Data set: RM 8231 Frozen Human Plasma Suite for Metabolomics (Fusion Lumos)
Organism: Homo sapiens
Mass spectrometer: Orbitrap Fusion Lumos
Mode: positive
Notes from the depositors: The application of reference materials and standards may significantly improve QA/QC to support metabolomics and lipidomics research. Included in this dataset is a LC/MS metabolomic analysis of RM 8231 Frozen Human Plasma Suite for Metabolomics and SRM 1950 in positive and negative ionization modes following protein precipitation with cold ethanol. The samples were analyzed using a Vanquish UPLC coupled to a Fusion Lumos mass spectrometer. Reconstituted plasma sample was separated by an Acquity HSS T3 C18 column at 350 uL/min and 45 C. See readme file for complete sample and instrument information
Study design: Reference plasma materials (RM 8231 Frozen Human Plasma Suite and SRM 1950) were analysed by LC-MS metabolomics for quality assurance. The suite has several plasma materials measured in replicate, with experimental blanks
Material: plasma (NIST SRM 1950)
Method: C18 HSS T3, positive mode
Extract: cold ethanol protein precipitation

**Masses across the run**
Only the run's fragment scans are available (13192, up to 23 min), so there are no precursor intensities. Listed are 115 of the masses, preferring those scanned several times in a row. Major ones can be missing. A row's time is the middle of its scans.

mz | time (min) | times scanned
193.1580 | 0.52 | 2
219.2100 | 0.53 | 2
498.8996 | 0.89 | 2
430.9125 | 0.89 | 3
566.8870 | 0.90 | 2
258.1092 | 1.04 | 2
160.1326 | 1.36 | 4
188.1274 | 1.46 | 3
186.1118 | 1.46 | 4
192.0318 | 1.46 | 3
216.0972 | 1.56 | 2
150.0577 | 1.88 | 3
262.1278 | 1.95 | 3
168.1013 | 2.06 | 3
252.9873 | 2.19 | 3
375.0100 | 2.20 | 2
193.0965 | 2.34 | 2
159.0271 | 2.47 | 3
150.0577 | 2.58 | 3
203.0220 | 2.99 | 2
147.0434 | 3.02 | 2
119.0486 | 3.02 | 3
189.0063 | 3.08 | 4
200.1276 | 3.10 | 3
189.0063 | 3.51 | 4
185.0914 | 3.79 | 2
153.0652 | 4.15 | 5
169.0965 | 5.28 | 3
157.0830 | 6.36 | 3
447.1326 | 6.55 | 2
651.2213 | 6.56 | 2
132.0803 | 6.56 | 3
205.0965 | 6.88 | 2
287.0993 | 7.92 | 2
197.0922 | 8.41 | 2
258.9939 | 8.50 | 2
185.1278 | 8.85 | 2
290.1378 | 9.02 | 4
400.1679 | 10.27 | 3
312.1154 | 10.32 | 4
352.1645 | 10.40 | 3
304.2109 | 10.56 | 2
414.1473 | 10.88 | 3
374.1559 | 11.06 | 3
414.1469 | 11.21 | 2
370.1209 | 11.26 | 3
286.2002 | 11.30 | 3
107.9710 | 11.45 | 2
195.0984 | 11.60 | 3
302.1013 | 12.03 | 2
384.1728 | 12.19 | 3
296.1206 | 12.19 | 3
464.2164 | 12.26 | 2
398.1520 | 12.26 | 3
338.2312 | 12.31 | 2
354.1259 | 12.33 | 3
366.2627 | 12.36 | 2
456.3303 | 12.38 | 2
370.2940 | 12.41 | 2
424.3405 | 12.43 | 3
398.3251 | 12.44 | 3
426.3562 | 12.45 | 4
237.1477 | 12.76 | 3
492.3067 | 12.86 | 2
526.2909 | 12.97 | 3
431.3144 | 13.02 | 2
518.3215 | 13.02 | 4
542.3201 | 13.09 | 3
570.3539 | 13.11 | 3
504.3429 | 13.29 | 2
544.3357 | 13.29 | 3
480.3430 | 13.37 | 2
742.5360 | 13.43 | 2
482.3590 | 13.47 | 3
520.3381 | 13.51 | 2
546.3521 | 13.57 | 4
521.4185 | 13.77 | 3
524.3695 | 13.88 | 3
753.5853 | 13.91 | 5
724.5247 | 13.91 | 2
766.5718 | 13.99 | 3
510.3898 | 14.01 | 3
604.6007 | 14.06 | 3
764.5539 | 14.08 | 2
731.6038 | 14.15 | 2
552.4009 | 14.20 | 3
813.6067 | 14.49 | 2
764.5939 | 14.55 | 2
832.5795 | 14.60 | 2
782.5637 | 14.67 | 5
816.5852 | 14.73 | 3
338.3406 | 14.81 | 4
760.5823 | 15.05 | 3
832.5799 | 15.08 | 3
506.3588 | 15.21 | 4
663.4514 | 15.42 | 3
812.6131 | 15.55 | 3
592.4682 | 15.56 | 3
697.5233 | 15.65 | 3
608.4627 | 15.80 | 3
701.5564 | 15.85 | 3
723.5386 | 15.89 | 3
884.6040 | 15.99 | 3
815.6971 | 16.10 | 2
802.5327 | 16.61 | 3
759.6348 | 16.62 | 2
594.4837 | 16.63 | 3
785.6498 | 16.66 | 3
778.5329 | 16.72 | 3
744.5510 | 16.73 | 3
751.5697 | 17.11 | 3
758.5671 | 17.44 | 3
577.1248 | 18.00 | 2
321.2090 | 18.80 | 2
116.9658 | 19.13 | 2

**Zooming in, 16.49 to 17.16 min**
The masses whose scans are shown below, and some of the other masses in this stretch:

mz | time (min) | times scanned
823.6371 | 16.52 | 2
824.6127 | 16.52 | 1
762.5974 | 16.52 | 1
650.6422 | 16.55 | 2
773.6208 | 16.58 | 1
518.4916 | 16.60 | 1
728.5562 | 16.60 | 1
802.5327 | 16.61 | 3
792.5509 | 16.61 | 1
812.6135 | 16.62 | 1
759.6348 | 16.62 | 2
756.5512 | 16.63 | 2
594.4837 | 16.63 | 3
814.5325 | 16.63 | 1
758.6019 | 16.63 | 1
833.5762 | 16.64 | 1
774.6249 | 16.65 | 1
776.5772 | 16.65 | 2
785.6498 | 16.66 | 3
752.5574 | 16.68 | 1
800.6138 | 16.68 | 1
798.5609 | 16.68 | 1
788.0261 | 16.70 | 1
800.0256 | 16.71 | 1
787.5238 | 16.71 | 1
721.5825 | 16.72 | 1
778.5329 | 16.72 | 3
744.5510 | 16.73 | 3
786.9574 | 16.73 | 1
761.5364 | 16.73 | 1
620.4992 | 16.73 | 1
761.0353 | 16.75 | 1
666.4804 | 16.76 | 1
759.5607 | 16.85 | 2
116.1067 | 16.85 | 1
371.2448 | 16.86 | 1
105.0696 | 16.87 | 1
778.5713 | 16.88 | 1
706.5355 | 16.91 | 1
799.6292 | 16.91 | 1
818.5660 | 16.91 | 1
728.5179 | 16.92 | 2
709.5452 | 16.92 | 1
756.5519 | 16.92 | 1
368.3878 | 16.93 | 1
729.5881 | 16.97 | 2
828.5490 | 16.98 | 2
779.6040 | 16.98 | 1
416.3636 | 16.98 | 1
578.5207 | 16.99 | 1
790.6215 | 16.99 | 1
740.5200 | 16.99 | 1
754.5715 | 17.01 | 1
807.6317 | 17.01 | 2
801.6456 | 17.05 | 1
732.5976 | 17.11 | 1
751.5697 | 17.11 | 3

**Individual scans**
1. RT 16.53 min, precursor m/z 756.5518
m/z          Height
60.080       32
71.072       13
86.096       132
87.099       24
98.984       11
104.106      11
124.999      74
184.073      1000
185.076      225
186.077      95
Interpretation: Fragments are those of a phosphatidylcholine. Mass fits PC 34:3, C42H78NO8P, as [M+H]+.
Peak formulas, by exact mass: 184.073 = C5H15NO4P+; 124.999 = C2H6O4P+; 86.096 = C5H12N+

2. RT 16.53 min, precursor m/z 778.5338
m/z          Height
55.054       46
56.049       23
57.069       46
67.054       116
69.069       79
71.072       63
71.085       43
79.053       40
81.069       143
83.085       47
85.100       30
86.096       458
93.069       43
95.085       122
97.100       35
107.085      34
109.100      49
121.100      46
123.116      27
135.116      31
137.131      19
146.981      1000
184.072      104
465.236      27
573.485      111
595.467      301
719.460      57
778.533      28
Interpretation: Lipid PC 34:3 (C42H78NO8P, [M+Na]+); chains and positions are not fixed.
Peak formulas, by exact mass: 778.533 = C42H78NNaO8P+ precursor; 573.485 = C37H65O4+; 146.981 = C2H5NaO4P+; 121.100 = C9H13+; 109.100 = C8H13+; 95.085 = C7H11+; 93.069 = C7H9+; 86.096 = C5H12N+; 83.085 = C6H11+; 81.069 = C6H9+; 71.085 = C5H11+; 69.069 = C5H9+; 67.054 = C5H7+; 57.069 = C4H9+; 55.054 = C4H7+

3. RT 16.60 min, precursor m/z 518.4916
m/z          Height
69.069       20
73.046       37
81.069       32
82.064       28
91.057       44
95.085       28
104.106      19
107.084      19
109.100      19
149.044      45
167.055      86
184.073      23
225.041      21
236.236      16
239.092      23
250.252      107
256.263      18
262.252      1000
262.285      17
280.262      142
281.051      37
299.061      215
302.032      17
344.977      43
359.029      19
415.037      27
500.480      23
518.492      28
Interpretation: Likely formula C34H65NO3 ([M+H-H2O]+, ion C34H64NO2+).
Peak formulas, by exact mass: 518.492 = C34H64NO2+ precursor; 280.262 = C18H34NO+; 262.252 = C18H32N+; 250.252 = C17H32N+

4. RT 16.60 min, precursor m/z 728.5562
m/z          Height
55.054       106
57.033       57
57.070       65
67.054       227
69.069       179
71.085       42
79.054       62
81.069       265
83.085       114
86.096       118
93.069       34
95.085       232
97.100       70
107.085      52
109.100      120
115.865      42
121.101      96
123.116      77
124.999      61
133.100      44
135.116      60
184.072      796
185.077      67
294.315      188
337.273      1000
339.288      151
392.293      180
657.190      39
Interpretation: The ion is C41H79NO7P+.
Peak formulas, by exact mass: 392.293 = C27H38NO+; 184.072 = C5H15NO4P+; 135.116 = C10H15+; 133.100 = C10H13+; 124.999 = C2H6O4P+; 123.116 = C9H15+; 121.101 = C9H13+; 109.100 = C8H13+; 107.085 = C8H11+; 97.100 = C7H13+; 95.085 = C7H11+; 86.096 = C5H12N+; 83.085 = C6H11+; 81.069 = C6H9+; 79.054 = C6H7+; 71.085 = C5H11+; 69.069 = C5H9+; 67.054 = C5H7+; 57.070 = C4H9+; 57.033 = C3H5O+; 55.054 = C4H7+

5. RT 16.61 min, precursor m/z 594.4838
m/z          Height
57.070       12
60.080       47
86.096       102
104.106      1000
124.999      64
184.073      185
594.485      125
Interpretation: The ion is C32H69NO6P+.
Peak formulas, by exact mass: 594.485 = C32H69NO6P+ precursor; 184.073 = C5H15NO4P+; 124.999 = C2H6O4P+; 104.106 = C5H14NO+; 86.096 = C5H12N+; 60.080 = C3H10N+

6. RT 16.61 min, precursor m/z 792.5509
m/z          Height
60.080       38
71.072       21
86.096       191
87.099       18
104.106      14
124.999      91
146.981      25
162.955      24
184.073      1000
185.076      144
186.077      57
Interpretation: Best ion formula, uncertain: C45H79NO8P+.
Peak formulas, by exact mass: 184.073 = C5H15NO4P+; 124.999 = C2H6O4P+; 86.096 = C5H12N+

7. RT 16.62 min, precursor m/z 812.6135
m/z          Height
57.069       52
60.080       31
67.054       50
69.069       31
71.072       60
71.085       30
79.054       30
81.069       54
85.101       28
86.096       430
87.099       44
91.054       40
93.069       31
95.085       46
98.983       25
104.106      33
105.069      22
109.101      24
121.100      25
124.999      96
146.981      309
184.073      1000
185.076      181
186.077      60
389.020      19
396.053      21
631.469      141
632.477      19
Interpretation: Lipid PC 38:3 (C46H86NO8P, [M+H]+); chains and positions are not fixed.
Peak formulas, by exact mass: 184.073 = C5H15NO4P+; 124.999 = C2H6O4P+; 95.085 = C7H11+; 91.054 = C7H7+; 86.096 = C5H12N+; 81.069 = C6H9+; 67.054 = C5H7+; 57.069 = C4H9+

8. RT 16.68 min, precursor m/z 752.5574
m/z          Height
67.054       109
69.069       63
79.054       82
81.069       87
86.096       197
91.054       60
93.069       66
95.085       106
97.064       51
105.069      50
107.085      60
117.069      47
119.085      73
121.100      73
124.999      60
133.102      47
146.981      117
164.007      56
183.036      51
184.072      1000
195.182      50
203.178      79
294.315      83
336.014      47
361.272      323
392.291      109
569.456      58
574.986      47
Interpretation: Best ion formula, uncertain: C43H79NO7P+.
Peak formulas, by exact mass: 392.291 = C27H38NO+; 361.272 = C23H37O3+; 203.178 = C15H23+; 184.072 = C5H15NO4P+; 124.999 = C2H6O4P+; 121.100 = C9H13+; 119.085 = C9H11+; 117.069 = C9H9+; 107.085 = C8H11+; 105.069 = C8H9+; 97.064 = C6H9O+; 95.085 = C7H11+; 93.069 = C7H9+; 91.054 = C7H7+; 86.096 = C5H12N+; 81.069 = C6H9+; 79.054 = C6H7+; 69.069 = C5H9+; 67.054 = C5H7+

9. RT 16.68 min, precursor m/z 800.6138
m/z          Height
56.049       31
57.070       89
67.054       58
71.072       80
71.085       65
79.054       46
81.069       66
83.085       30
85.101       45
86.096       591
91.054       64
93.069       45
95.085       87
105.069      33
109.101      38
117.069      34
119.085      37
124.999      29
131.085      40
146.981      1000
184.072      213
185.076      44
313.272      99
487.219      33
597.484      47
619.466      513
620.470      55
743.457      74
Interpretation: Best ion formula, uncertain: C45H87NO8P+. Likely class: Glycerophospholipids.
Peak formulas, by exact mass: 619.466 = C34H68O7P+; 313.272 = C19H37O3+; 184.072 = C5H15NO4P+; 131.085 = C10H11+; 95.085 = C7H11+; 93.069 = C7H9+; 91.054 = C7H7+; 86.096 = C5H12N+; 85.101 = C6H13+; 81.069 = C6H9+; 79.054 = C6H7+; 71.085 = C5H11+; 67.054 = C5H7+; 57.070 = C4H9+

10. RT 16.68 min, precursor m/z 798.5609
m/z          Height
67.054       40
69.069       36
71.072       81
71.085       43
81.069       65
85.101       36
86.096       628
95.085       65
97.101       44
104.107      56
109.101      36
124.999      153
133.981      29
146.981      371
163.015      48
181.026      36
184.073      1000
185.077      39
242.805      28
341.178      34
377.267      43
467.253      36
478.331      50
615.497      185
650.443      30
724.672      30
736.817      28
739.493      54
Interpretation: By mass alone: 104.107 C5H14NO+, 95.085 C7H11+, 86.096 C5H12N+, 81.069 C6H9+. No confident formula. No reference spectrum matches.

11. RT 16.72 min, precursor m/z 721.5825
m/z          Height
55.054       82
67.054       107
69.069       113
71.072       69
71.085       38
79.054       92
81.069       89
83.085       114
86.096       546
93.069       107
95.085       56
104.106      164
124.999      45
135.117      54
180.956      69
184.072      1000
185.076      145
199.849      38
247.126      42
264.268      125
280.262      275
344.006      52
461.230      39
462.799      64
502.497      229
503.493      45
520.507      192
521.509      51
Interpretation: Tentatively the lipid PC O-31:1 (C39H78NO7P, [M+NH4]+).
Peak formulas, by exact mass: 280.262 = C18H34NO+; 264.268 = C18H34N+; 184.072 = C5H15NO4P+; 135.117 = C10H15+; 124.999 = C2H6O4P+; 104.106 = C5H14NO+; 95.085 = C7H11+; 93.069 = C7H9+; 86.096 = C5H12N+; 83.085 = C6H11+; 81.069 = C6H9+; 79.054 = C6H7+; 69.069 = C5H9+; 67.054 = C5H7+; 55.054 = C4H7+

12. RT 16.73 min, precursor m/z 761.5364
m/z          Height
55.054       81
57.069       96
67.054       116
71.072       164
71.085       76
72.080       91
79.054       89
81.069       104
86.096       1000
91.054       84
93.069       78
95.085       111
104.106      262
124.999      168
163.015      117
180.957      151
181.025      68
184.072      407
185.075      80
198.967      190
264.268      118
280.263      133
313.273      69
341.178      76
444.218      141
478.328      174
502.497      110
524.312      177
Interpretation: By mass alone: 104.106 C5H14NO+, 95.085 C7H11+, 93.069 C7H9+, 91.054 C7H7+, 86.096 C5H12N+, 81.069 C6H9+, 79.054 C6H7+, 72.080 C4H10N+, 71.085 C5H11+, 67.054 C5H7+, 57.069 C4H9+, 55.054 C4H7+. No confident formula. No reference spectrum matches.

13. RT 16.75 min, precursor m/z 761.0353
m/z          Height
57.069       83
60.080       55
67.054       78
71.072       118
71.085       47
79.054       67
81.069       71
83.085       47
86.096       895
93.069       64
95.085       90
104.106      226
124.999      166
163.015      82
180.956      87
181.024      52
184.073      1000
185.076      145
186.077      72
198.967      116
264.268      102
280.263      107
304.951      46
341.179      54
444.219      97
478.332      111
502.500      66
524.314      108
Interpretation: By mass alone: 104.106 C5H14NO+, 95.085 C7H11+, 93.069 C7H9+, 86.096 C5H12N+, 81.069 C6H9+, 79.054 C6H7+, 67.054 C5H7+, 60.080 C3H10N+, 57.069 C4H9+. No confident formula. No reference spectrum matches.

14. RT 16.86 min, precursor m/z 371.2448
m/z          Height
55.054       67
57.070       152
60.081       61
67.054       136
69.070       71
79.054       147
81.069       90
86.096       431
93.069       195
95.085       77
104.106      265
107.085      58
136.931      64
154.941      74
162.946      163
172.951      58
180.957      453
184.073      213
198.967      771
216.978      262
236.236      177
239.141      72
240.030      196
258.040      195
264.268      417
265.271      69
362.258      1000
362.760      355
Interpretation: By mass alone: 107.085 C8H11+, 104.106 C5H14NO+, 95.085 C7H11+, 93.069 C7H9+, 86.096 C5H12N+, 81.069 C6H9+, 79.054 C6H7+, 69.070 C5H9+, 67.054 C5H7+, 60.081 C3H10N+, 57.070 C4H9+, 55.054 C4H7+. No confident formula. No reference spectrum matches.

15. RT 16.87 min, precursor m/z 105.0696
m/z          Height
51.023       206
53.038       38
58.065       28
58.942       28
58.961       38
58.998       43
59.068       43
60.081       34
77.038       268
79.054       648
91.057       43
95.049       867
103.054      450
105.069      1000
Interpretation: The ion is C8H9+. Possibly formed in the source.

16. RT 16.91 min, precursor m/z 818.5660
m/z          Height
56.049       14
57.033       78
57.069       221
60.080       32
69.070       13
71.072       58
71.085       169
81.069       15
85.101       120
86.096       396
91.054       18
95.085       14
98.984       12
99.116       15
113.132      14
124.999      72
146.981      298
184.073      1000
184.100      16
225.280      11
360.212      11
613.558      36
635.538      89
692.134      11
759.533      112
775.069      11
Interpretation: Best ion formula, uncertain: C45H82NNaO8P+. Likely class: Glycerophospholipids.
Peak formulas, by exact mass: 146.981 = C2H5NaO4P+; 86.096 = C5H12N+; 85.101 = C6H13+; 71.085 = C5H11+; 57.069 = C4H9+; 57.033 = C3H5O+

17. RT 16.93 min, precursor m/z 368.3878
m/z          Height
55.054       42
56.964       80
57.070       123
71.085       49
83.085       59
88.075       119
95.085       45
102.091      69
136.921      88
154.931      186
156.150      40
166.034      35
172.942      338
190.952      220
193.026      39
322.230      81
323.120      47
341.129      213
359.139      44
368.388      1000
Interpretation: Likely formula C24H49NO ([M+H]+, ion C24H50NO+).

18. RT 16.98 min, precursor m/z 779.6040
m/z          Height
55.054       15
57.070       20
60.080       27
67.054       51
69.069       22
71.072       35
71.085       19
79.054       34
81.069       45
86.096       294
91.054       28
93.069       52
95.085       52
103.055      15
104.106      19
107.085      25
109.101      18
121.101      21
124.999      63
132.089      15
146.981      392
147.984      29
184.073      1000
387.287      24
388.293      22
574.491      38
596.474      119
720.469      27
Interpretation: Tentatively the lipid SM 40:5;O2 (C45H83N2O6P, [M+H]+).
Peak formulas, by exact mass: 184.073 = C5H15NO4P+; 124.999 = C2H6O4P+; 95.085 = C7H11+; 93.069 = C7H9+; 86.096 = C5H12N+; 81.069 = C6H9+; 67.054 = C5H7+

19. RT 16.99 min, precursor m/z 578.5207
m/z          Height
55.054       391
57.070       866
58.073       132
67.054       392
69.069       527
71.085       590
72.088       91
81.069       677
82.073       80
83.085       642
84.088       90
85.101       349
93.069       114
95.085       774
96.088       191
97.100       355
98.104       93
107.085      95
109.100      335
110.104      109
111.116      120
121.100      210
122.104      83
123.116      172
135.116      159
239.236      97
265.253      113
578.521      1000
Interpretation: By mass alone: 135.116 C10H15+, 123.116 C9H15+, 121.100 C9H13+, 111.116 C8H15+, 109.100 C8H13+, 107.085 C8H11+, 97.100 C7H13+, 95.085 C7H11+, 93.069 C7H9+, 85.101 C6H13+, 83.085 C6H11+, 81.069 C6H9+, 71.085 C5H11+, 69.069 C5H9+, 67.054 C5H7+, 57.070 C4H9+, 55.054 C4H7+. No confident formula. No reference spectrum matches.

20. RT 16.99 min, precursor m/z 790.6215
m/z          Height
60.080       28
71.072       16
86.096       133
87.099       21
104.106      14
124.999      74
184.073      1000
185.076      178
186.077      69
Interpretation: Tentatively the lipid PC 36:1 (C44H86NO8P, [M+H]+). What was isolated is the M+2 isotope of that ion.

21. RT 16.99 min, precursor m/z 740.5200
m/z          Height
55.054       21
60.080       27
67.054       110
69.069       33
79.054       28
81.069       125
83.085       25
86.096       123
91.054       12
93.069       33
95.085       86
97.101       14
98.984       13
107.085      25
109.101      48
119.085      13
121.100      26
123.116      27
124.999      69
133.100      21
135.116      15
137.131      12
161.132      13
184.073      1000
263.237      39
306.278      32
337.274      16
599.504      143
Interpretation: The ion is C41H75NO8P+. Likely class: Glycerophospholipids.
Peak formulas, by exact mass: 184.073 = C5H15NO4P+; 124.999 = C2H6O4P+; 109.101 = C8H13+; 95.085 = C7H11+; 86.096 = C5H12N+; 81.069 = C6H9+; 67.054 = C5H7+

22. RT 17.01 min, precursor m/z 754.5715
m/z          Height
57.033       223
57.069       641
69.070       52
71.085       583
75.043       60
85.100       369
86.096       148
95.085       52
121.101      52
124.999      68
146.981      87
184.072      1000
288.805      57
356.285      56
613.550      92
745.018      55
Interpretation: By mass alone: 95.085 C7H11+, 86.096 C5H12N+, 85.100 C6H13+, 75.043 C3H7O2+, 71.085 C5H11+, 69.070 C5H9+, 57.069 C4H9+, 57.033 C3H5O+. No confident formula. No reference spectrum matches.

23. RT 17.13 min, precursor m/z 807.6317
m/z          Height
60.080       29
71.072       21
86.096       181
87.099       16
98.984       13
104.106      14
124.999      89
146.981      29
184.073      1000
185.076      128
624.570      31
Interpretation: Best ion formula, uncertain: C45H89N2NaO6P+.
Peak formulas, by exact mass: 86.096 = C5H12N+

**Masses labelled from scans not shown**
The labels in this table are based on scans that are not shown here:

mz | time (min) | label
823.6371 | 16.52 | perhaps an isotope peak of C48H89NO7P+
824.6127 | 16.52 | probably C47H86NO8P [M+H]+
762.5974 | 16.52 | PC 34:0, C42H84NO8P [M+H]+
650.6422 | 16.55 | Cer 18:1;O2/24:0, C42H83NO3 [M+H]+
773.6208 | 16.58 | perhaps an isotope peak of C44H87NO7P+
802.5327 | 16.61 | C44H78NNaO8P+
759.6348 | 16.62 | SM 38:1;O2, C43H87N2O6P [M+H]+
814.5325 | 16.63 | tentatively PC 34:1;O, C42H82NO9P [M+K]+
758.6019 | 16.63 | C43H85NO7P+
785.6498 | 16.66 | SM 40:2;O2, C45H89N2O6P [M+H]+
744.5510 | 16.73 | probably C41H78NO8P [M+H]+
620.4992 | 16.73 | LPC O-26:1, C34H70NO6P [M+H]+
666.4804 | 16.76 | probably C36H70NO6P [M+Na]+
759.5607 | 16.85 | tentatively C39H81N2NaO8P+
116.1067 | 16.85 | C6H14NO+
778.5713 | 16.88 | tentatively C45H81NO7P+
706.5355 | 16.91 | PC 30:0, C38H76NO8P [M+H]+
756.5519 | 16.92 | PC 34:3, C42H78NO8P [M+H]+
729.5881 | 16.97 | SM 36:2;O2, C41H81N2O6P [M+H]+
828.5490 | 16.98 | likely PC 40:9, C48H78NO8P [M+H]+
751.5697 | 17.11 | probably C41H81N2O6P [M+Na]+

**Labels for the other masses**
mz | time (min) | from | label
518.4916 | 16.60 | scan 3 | probably C34H65NO3 [M+H-H2O]+
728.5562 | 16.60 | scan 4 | C41H79NO7P+
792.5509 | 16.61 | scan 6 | tentatively C45H79NO8P+
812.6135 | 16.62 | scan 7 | PC 38:3, C46H86NO8P [M+H]+
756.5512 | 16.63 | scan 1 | PC 34:3, C42H78NO8P [M+H]+
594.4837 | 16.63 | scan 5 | C32H69NO6P+
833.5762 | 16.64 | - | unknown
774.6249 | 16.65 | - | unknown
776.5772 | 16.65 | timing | probably [M+H]+ of the molecule that gives 814.5325 (tentatively PC 34:1;O)
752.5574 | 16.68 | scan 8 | tentatively C43H79NO7P+
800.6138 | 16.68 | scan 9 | tentatively C45H87NO8P+
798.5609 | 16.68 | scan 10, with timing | probably [M+Na]+ of the molecule that gives 814.5325 (tentatively PC 34:1;O)
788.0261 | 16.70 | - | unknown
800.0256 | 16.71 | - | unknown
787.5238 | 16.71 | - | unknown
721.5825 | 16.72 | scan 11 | tentatively PC O-31:1, C39H78NO7P [M+NH4]+
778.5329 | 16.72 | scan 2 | PC 34:3, C42H78NO8P [M+Na]+
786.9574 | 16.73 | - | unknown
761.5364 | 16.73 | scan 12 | unknown
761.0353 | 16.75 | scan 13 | unknown
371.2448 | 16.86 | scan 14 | unknown
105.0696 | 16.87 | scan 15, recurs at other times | probably C8H9+ (perhaps background, or a peak's tail)
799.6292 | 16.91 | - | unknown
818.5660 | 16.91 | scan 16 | tentatively C45H82NNaO8P+
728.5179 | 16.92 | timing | probably [M+Na]+ of the molecule that gives 706.5355 (PC 30:0)
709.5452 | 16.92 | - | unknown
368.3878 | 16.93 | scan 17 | probably C24H49NO [M+H]+
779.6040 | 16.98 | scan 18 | tentatively SM 40:5;O2, C45H83N2O6P [M+H]+
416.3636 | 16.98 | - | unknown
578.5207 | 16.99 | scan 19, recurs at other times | unknown (perhaps background, or a peak's tail)
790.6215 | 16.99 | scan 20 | perhaps an isotope peak of C44H87NO8P+
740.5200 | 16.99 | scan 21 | C41H75NO8P+
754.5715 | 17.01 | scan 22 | unknown
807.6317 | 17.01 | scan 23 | tentatively C45H89N2NaO6P+
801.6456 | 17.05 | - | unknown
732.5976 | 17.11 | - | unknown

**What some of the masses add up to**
- At 16.63 min, 3 masses probably come from one molecule, tentatively PC 34:1;O (C42H82NO9P): 814.5325 [M+K]+, 776.5772 [M+H]+ and 798.5609 [M+Na]+.
- At 16.91 min, 2 masses probably come from one molecule, PC 30:0 (C38H76NO8P): 706.5355 [M+H]+ and 728.5179 [M+Na]+.